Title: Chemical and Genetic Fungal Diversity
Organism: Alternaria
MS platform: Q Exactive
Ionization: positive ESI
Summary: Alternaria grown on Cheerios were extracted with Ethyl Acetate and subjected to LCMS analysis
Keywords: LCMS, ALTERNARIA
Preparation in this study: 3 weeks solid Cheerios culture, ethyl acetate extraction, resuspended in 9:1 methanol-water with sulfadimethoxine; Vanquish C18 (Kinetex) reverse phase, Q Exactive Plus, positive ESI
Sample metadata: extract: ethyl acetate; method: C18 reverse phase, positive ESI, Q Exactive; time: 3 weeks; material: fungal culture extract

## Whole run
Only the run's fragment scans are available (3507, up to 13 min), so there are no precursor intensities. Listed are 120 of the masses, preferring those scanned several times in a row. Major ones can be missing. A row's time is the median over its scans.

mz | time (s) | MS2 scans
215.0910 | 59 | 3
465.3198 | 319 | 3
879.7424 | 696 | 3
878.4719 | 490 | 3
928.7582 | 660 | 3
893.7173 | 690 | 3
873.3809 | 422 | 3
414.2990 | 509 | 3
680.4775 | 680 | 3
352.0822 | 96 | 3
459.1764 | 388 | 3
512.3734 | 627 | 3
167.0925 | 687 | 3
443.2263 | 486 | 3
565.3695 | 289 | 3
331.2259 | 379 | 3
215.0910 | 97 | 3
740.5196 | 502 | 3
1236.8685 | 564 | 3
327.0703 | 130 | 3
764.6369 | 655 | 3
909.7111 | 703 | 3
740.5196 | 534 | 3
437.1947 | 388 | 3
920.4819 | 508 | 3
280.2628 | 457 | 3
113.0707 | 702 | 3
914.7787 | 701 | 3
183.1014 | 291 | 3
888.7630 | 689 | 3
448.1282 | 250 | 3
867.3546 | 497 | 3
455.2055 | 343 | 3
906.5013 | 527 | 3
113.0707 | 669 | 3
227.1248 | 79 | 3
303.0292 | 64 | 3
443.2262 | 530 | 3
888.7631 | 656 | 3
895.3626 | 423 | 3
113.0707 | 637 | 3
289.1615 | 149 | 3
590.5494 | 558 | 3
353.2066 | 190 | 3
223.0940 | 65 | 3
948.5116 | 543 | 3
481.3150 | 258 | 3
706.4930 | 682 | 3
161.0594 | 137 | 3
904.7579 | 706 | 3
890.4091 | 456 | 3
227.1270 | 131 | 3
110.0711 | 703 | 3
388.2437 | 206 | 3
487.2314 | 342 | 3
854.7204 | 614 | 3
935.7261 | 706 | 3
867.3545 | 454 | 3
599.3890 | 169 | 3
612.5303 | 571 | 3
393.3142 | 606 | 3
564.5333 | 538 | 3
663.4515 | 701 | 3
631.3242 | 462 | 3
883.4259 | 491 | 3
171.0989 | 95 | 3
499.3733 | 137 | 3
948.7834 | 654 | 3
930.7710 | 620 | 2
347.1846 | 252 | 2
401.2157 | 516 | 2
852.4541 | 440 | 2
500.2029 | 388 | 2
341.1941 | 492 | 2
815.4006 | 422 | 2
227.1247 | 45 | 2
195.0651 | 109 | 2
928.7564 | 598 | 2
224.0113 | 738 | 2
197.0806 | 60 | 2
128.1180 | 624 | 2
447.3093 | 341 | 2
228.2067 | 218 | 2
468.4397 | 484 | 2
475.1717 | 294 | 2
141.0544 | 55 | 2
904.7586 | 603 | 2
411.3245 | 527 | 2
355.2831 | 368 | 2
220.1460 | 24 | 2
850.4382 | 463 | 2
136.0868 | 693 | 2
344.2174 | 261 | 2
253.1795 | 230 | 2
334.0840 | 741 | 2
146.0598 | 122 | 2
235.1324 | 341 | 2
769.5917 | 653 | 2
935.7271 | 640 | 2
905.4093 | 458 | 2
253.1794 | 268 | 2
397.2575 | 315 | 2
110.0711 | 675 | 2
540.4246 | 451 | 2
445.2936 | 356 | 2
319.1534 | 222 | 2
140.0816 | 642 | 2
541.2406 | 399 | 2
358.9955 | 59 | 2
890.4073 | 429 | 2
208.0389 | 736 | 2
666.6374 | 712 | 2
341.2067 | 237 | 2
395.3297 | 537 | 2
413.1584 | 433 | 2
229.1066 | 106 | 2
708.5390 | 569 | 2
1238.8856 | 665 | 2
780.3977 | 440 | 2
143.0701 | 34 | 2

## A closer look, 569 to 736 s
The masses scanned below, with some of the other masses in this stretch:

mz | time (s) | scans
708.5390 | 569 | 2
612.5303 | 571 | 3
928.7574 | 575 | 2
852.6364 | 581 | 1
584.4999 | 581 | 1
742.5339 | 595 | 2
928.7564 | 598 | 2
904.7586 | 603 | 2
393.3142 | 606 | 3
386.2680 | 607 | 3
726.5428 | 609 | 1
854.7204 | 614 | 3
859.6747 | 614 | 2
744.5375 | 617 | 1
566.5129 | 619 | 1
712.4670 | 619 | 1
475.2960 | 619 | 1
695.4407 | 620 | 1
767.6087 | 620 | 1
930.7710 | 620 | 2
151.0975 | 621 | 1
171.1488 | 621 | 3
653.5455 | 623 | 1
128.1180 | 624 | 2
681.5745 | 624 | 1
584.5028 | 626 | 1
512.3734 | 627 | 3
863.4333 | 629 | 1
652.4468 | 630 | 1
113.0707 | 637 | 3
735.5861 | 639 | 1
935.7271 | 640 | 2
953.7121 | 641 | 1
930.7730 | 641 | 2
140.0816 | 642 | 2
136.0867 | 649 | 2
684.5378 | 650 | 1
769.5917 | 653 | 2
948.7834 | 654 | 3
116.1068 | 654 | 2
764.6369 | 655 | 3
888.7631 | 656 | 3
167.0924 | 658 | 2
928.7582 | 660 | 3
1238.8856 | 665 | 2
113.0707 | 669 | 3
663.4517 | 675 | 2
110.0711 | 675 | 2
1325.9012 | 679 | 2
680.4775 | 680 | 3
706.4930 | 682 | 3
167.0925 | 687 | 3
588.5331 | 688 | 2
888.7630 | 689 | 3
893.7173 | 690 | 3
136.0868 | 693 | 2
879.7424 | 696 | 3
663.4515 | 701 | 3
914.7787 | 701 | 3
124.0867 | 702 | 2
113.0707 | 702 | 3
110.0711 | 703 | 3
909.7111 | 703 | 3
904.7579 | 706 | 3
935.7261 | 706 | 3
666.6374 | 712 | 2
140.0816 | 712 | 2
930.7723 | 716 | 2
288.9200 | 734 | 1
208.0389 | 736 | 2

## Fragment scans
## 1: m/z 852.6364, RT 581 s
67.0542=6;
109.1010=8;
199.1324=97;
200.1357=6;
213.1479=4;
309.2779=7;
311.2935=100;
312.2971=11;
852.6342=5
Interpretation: Low-mass fragments fit 109.1010 C8H13+, 67.0542 C5H7+. No confident formula. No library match.

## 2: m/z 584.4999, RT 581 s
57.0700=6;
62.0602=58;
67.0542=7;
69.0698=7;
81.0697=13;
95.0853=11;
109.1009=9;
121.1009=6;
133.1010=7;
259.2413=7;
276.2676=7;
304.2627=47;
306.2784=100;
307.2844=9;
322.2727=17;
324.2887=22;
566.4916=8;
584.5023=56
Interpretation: Likely formula C38H65NO3 ([M+H]+, ion C38H66NO3+). Confidence 0.70.
Peaks: m/z 584.5023 precursor; m/z 566.4916 C38H64NO2+ (loss of H2O); m/z 324.2887 C20H38NO2+; m/z 322.2727 C20H36NO2+; m/z 306.2784 C20H36NO+; m/z 304.2627 C20H34NO+; m/z 276.2676 C19H34N+; m/z 259.2413 C19H31+; m/z 133.1010 C10H13+; m/z 121.1009 C9H13+; m/z 109.1009 C8H13+; m/z 95.0853 C7H11+; m/z 81.0697 C6H9+; m/z 69.0698 C5H9+; m/z 67.0542 C5H7+; m/z 62.0602 C2H8NO+; m/z 57.0700 C4H9+
Chance of each structure for C38H65NO3 [M+H]+: CCC=CCC=CCC=CCCCCCCCC(=O)OCCNC(=O)CCCCCCCC=CCC=CCCCCC (in silico) (0.10); CCC=CCC=CCC=CCCCCCCCC(=O)N(CCO)C(=O)CCCCCCCC=CCC=CCCCCC (in silico) (0.05); other (0.85)

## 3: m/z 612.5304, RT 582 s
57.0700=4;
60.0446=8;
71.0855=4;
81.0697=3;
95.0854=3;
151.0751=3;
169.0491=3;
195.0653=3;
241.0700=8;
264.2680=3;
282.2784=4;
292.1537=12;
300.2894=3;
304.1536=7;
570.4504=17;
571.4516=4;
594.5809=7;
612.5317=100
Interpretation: Composition C38H71NNaO3+; not identified further. This ion alone may not settle the call.

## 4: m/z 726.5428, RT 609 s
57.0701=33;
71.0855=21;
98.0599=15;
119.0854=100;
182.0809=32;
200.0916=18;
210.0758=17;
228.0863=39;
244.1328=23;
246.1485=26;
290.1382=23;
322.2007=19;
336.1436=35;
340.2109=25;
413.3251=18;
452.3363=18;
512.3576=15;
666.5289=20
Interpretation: Ranked ion formulas (unconfirmed): C41H77NO7P+ 0.59. Top candidate: [M+H]+ of C41H76NO7P. If C41H77NO7P+: fragment formulas: 322.2007 C18H28NO4+, 290.1382 C16H20NO4+, 246.1485 C15H20NO2+, 244.1328 C15H18NO2+, 210.0758 C10H12NO4+, 200.0916 C9H14NO4+, 182.0809 C9H12NO3+, 119.0854 C9H11+, 98.0599 C5H8NO+, 71.0855 C5H11+, 57.0701 C4H9+. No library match.

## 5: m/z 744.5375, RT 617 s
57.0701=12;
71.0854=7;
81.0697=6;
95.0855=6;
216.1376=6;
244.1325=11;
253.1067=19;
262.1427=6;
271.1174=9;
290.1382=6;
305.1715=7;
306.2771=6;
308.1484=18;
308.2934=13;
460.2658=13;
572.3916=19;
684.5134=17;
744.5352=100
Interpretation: Best ion formula, uncertain: C42H75NNaO8+. This ion alone may not settle the call. Confidence 0.63.
Peaks: m/z 744.5352 precursor; m/z 684.5134 C40H71NNaO6+ (loss of C2H4O2); m/z 572.3916 C32H55NNaO6+; m/z 460.2658 C24H39NNaO6+; m/z 308.2934 C20H38NO+; m/z 308.1484 C16H22NO5+; m/z 306.2771 C18H37NNaO+; m/z 305.1715 C16H26NaO4+; m/z 290.1382 C16H20NO4+; m/z 271.1174 C13H19O6+; m/z 262.1427 C15H20NO3+; m/z 253.1067 C13H17O5+; m/z 244.1325 C15H18NO2+; m/z 216.1376 C14H18NO+; m/z 95.0855 C7H11+; m/z 81.0697 C6H9+; m/z 71.0854 C5H11+; m/z 57.0701 C4H9+

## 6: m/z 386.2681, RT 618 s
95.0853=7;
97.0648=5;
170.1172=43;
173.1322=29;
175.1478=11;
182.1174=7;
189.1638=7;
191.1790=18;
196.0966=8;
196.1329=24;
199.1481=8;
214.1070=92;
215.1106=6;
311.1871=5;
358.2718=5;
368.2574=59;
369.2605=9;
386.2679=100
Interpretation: Likely formula C24H35NO3 ([M+H]+, ion C24H36NO3+). Confidence 0.92.
Peaks: m/z 386.2679 precursor; m/z 368.2574 C24H34NO2+ (loss of H2O); m/z 199.1481 C15H19+; m/z 196.1329 C11H18NO2+; m/z 196.0966 C10H14NO3+; m/z 191.1790 C14H23+; m/z 189.1638 C14H21+; m/z 182.1174 C10H16NO2+; m/z 175.1478 C13H19+; m/z 173.1322 C13H17+; m/z 170.1172 C9H16NO2+; m/z 97.0648 C6H9O+; m/z 95.0853 C7H11+

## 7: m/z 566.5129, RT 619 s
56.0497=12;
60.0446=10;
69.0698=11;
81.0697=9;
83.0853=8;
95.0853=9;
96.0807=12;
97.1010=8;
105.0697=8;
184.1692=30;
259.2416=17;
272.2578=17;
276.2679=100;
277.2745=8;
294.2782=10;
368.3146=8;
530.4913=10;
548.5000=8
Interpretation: Likely the lipid Cer 35:2;O3 (C35H67NO4, [M+H]+). Confidence 0.78.
Peaks: m/z 530.4913 C35H64NO2+ (loss of 2 H2O); m/z 368.3146 C22H42NO3+; m/z 294.2782 C19H36NO+; m/z 276.2679 C19H34N+; m/z 272.2578 C16H34NO2+; m/z 259.2416 C19H31+; m/z 184.1692 C11H22NO+; m/z 105.0697 C8H9+; m/z 97.1010 C7H13+; m/z 96.0807 C6H10N+; m/z 95.0853 C7H11+; m/z 83.0853 C6H11+; m/z 81.0697 C6H9+; m/z 69.0698 C5H9+; m/z 60.0446 C2H6NO+; m/z 56.0497 C3H6N+

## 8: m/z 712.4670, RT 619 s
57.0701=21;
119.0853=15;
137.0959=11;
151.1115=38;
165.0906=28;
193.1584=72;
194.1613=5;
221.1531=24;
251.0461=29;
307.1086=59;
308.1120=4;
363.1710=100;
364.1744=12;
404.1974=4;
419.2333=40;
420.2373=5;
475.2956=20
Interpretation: Low-mass fragments fit 151.1115 C10H15O+, 137.0959 C9H13O+, 119.0853 C9H11+, 57.0701 C4H9+. Ranked ion formulas (unconfirmed): C42H67NO6P+ 0.13. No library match.

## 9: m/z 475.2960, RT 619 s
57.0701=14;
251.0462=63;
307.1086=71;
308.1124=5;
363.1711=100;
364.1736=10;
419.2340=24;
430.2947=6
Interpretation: Likely formula C28H43O4P ([M+H]+, ion C28H44O4P+). Confidence 0.89. Likely class: Organic phosphoric acids and derivatives.
Peaks: m/z 419.2340 C24H36O4P+ (loss of C4H8); m/z 363.1711 C20H28O4P+; m/z 307.1086 C16H20O4P+; m/z 251.0462 C12H12O4P+; m/z 57.0701 C4H9+

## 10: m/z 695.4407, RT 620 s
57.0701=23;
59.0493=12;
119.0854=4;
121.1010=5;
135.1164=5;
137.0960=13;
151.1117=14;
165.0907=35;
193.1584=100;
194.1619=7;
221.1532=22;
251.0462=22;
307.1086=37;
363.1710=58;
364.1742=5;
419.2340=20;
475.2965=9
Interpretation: Low-mass fragments fit 151.1117 C10H15O+, 137.0960 C9H13O+, 121.1010 C9H13+, 59.0493 C3H7O+, 57.0701 C4H9+. No confident formula. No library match.

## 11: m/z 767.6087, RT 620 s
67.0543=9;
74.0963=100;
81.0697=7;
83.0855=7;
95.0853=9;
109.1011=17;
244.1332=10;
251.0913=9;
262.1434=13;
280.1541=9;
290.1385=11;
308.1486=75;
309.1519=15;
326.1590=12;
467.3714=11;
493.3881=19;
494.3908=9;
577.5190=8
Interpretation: Low-mass fragments fit 109.1011 C8H13+, 95.0853 C7H11+, 83.0855 C6H11+, 81.0697 C6H9+, 74.0963 C4H12N+, 67.0543 C5H7+. No confident formula. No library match.

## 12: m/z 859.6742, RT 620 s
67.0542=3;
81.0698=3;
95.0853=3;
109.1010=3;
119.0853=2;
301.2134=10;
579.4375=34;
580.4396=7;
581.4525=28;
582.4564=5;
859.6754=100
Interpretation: Best ion formula, uncertain: C54H92NaO6+. Confidence 0.61.
Peaks: m/z 859.6754 precursor; m/z 581.4525 C36H62NaO4+; m/z 301.2134 C18H30NaO2+; m/z 119.0853 C9H11+; m/z 109.1010 C8H13+; m/z 95.0853 C7H11+; m/z 81.0698 C6H9+; m/z 67.0542 C5H7+

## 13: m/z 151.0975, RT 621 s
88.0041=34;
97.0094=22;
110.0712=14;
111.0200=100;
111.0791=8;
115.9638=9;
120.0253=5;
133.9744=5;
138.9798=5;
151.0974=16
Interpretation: Best ion formula, uncertain: C7H11N4+. Much of the strong signal is not assigned to this ion.

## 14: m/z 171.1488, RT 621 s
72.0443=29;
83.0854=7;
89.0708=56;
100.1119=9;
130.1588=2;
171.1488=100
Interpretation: Likely formula C9H18N2O ([M+H]+, ion C9H19N2O+). Confidence 0.89.
Peaks: m/z 171.1488 precursor; m/z 100.1119 C6H14N+ (loss of C3H5NO); m/z 89.0708 C3H9N2O+ (loss of C6H10); m/z 83.0854 C6H11+ (loss of C3H8N2O); m/z 72.0443 C3H6NO+ (loss of C6H13N)
Chance of each structure for C9H18N2O [M+H]+: 3-Cyclohexyl-1,1-dimethylurea, CN(C)C(=O)NC1CCCCC1 (0.28); other (0.72)

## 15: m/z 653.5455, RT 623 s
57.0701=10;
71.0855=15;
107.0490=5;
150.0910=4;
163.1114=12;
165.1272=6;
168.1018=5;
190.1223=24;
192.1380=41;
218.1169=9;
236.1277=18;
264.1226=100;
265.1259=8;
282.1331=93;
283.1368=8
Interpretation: Low-mass fragments fit 168.1018 C9H14NO2+, 165.1272 C11H17O+, 163.1114 C11H15O+, 107.0490 C7H7O+, 71.0855 C5H11+, 57.0701 C4H9+. No confident formula. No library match.

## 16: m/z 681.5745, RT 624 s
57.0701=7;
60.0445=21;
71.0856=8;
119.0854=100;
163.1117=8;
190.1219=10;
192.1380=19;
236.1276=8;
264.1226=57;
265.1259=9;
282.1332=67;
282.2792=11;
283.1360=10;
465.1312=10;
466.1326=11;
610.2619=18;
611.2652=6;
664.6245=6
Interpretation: Low-mass fragments fit 163.1117 C11H15O+, 119.0854 C9H11+, 71.0856 C5H11+, 60.0445 C2H6NO+, 57.0701 C4H9+. Ranked ion formulas (unconfirmed): C40H77N2O6+ 0.15. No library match.

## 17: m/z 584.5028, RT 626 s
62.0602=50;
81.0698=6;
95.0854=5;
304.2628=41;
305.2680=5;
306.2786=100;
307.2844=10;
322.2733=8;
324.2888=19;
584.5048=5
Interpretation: Likely formula C38H65NO3 ([M+H]+, ion C38H66NO3+). Confidence 0.71.
Peaks: m/z 584.5048 precursor; m/z 324.2888 C20H38NO2+; m/z 322.2733 C20H36NO2+; m/z 306.2786 C20H36NO+; m/z 304.2628 C20H34NO+; m/z 95.0854 C7H11+; m/z 81.0698 C6H9+; m/z 62.0602 C2H8NO+
Chance of each structure for C38H65NO3 [M+H]+: CCC=CCC=CCC=CCCCCCCCC(=O)OCCNC(=O)CCCCCCCC=CCC=CCCCCC (in silico) (0.10); CCC=CCC=CCC=CCCCCCCCC(=O)N(CCO)C(=O)CCCCCCCC=CCC=CCCCCC (in silico) (0.05); other (0.85)

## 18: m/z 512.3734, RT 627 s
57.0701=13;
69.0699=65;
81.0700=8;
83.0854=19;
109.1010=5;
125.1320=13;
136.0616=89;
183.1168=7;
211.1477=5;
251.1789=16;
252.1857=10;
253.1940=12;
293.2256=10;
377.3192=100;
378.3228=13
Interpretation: Low-mass fragments fit 136.0616 C5H6N5+, 125.1320 C9H17+, 83.0854 C6H11+, 81.0700 C6H9+, 69.0699 C5H9+, 57.0701 C4H9+. Commonly read as 136.0616 (protonated adenine), though other structures fit. No confident formula. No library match.

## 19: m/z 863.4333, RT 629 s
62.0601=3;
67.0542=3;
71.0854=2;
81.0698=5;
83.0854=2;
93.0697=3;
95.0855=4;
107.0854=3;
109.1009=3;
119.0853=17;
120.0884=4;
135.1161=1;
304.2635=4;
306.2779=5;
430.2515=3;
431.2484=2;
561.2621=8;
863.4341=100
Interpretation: Low-mass fragments fit 135.1161 C10H15+, 119.0853 C9H11+, 109.1009 C8H13+, 107.0854 C8H11+, 95.0855 C7H11+, 93.0697 C7H9+, 83.0854 C6H11+, 81.0698 C6H9+, 71.0854 C5H11+, 67.0542 C5H7+, 62.0601 C2H8NO+. No confident formula. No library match.

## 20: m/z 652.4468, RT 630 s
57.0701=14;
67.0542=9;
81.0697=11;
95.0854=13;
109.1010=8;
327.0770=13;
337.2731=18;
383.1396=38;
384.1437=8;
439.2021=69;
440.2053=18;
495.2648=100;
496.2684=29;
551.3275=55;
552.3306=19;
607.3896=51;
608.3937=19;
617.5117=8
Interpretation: Mass differences fit C2H7N to 607.3896. Low-mass fragments fit 109.1010 C8H13+, 95.0854 C7H11+, 81.0697 C6H9+, 67.0542 C5H7+, 57.0701 C4H9+. No confident formula. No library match.

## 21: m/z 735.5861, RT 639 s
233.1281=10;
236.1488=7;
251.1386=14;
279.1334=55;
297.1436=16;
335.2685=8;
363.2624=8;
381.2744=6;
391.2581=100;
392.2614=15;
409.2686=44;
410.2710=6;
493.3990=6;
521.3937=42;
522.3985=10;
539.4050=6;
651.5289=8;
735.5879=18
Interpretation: Best ion formula, uncertain: C43H79N2O7+. Confidence 0.59.
Peaks: m/z 735.5879 precursor; m/z 651.5289 C38H71N2O6+ (loss of C5H8O); m/z 539.4050 C30H55N2O6+; m/z 521.3937 C30H53N2O5+; m/z 493.3990 C29H53N2O4+; m/z 409.2686 C22H37N2O5+; m/z 391.2581 C22H35N2O4+; m/z 381.2744 C21H37N2O4+; m/z 363.2624 C21H35N2O3+; m/z 335.2685 C20H35N2O2+; m/z 297.1436 C14H21N2O5+; m/z 279.1334 C14H19N2O4+; m/z 251.1386 C13H19N2O3+; m/z 236.1488 C10H22NO5+; m/z 233.1281 C13H17N2O2+

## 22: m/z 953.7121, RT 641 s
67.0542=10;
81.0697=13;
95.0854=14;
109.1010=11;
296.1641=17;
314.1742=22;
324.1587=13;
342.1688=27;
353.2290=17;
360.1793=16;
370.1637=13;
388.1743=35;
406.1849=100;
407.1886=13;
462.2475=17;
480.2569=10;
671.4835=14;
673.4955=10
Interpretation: Low-mass fragments fit 109.1010 C8H13+, 95.0854 C7H11+, 81.0697 C6H9+, 67.0542 C5H7+. No confident formula. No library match.

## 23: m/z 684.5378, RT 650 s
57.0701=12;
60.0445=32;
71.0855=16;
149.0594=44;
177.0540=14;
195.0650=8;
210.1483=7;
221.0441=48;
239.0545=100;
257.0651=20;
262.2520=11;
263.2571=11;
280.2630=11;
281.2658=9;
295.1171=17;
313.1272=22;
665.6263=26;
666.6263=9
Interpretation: Low-mass fragments fit 71.0855 C5H11+, 60.0445 C2H6NO+, 57.0701 C4H9+. No confident formula. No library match.

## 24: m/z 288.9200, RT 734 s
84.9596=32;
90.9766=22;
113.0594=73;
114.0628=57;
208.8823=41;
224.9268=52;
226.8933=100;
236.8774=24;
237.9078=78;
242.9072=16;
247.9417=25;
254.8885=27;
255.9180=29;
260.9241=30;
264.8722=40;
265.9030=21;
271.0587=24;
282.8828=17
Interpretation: Likely inorganic or metal-containing ion. Confidence 0.80.

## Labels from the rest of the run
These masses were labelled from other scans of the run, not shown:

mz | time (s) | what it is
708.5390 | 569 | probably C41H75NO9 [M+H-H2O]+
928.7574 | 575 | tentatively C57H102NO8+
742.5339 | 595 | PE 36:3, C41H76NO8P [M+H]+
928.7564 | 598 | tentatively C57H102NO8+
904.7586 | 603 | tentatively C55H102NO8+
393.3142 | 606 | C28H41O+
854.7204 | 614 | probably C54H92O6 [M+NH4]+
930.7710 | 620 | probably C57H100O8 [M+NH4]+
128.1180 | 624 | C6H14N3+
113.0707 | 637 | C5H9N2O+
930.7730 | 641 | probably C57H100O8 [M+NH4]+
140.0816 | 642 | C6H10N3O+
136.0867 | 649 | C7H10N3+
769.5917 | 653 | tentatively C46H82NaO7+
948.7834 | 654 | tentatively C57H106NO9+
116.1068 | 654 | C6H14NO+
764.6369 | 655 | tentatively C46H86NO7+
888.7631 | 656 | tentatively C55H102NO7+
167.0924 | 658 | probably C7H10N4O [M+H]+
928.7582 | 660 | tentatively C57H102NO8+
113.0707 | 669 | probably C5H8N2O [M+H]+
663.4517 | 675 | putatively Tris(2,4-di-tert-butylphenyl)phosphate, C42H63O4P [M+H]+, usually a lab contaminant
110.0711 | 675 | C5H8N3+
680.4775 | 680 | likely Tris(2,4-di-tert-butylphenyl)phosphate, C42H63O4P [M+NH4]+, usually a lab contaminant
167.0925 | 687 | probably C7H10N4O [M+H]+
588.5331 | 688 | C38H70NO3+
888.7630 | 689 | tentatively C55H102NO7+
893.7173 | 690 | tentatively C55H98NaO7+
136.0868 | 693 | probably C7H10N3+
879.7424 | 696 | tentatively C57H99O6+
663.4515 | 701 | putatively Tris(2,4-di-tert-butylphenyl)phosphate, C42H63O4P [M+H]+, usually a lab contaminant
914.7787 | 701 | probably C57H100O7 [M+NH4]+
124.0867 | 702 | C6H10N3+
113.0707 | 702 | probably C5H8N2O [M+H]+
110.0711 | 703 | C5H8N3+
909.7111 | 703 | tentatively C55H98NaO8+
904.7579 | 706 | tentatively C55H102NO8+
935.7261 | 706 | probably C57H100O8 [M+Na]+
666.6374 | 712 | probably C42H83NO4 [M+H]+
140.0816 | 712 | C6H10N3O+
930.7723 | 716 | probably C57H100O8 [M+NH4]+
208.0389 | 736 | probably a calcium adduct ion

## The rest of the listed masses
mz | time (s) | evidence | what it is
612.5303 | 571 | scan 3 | probably C38H71NNaO3+
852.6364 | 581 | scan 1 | unknown
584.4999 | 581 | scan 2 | probably C38H65NO3 [M+H]+
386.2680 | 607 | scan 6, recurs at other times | probably C24H35NO3 [M+H]+ (perhaps background, or a peak's tail)
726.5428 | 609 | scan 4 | unknown
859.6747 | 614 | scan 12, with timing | probably [M+Na]+ of the molecule that gives 854.7204 (C54H92O6)
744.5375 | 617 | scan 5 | tentatively C42H75NNaO8+
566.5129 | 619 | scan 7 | likely Cer 35:2;O3, C35H67NO4 [M+H]+
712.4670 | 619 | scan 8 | unknown
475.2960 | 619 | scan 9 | probably C28H43O4P [M+H]+
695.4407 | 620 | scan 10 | unknown
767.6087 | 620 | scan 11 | unknown
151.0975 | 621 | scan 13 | tentatively C7H11N4+ (the spectrum may be mixed)
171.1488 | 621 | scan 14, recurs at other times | probably C9H18N2O [M+H]+ (perhaps background, or a peak's tail)
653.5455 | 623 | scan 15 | unknown
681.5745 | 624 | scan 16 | unknown
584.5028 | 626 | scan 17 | probably C38H65NO3 [M+H]+
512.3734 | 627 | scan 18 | unknown
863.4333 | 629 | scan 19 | unknown
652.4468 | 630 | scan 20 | unknown
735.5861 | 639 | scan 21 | tentatively C43H79N2O7+
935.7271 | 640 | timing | probably [M+Na]+ of the molecule that gives 930.7730 (C57H100O8)
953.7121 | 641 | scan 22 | unknown
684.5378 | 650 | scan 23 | unknown
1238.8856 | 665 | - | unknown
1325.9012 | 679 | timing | probably [2M+H]+ of the molecule that gives 663.4517 (putatively Tris(2,4-di-tert-butylphenyl)phosphate), usually a lab contaminant
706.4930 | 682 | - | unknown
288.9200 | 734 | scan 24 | probably an inorganic or metal-containing ion

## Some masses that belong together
- At 614 s, 2 masses probably come from one molecule, C54H92O6: 854.7204 [M+NH4]+ and 859.6747 [M+Na]+.
- At 641 s, 2 masses probably come from one molecule, C57H100O8: 930.7730 [M+NH4]+ and 935.7271 [M+Na]+.
- At 675 s, 2 masses probably come from one molecule, putatively Tris(2,4-di-tert-butylphenyl)phosphate (C42H63O4P), usually a lab contaminant: 663.4517 [M+H]+ and 1325.9012 [2M+H]+.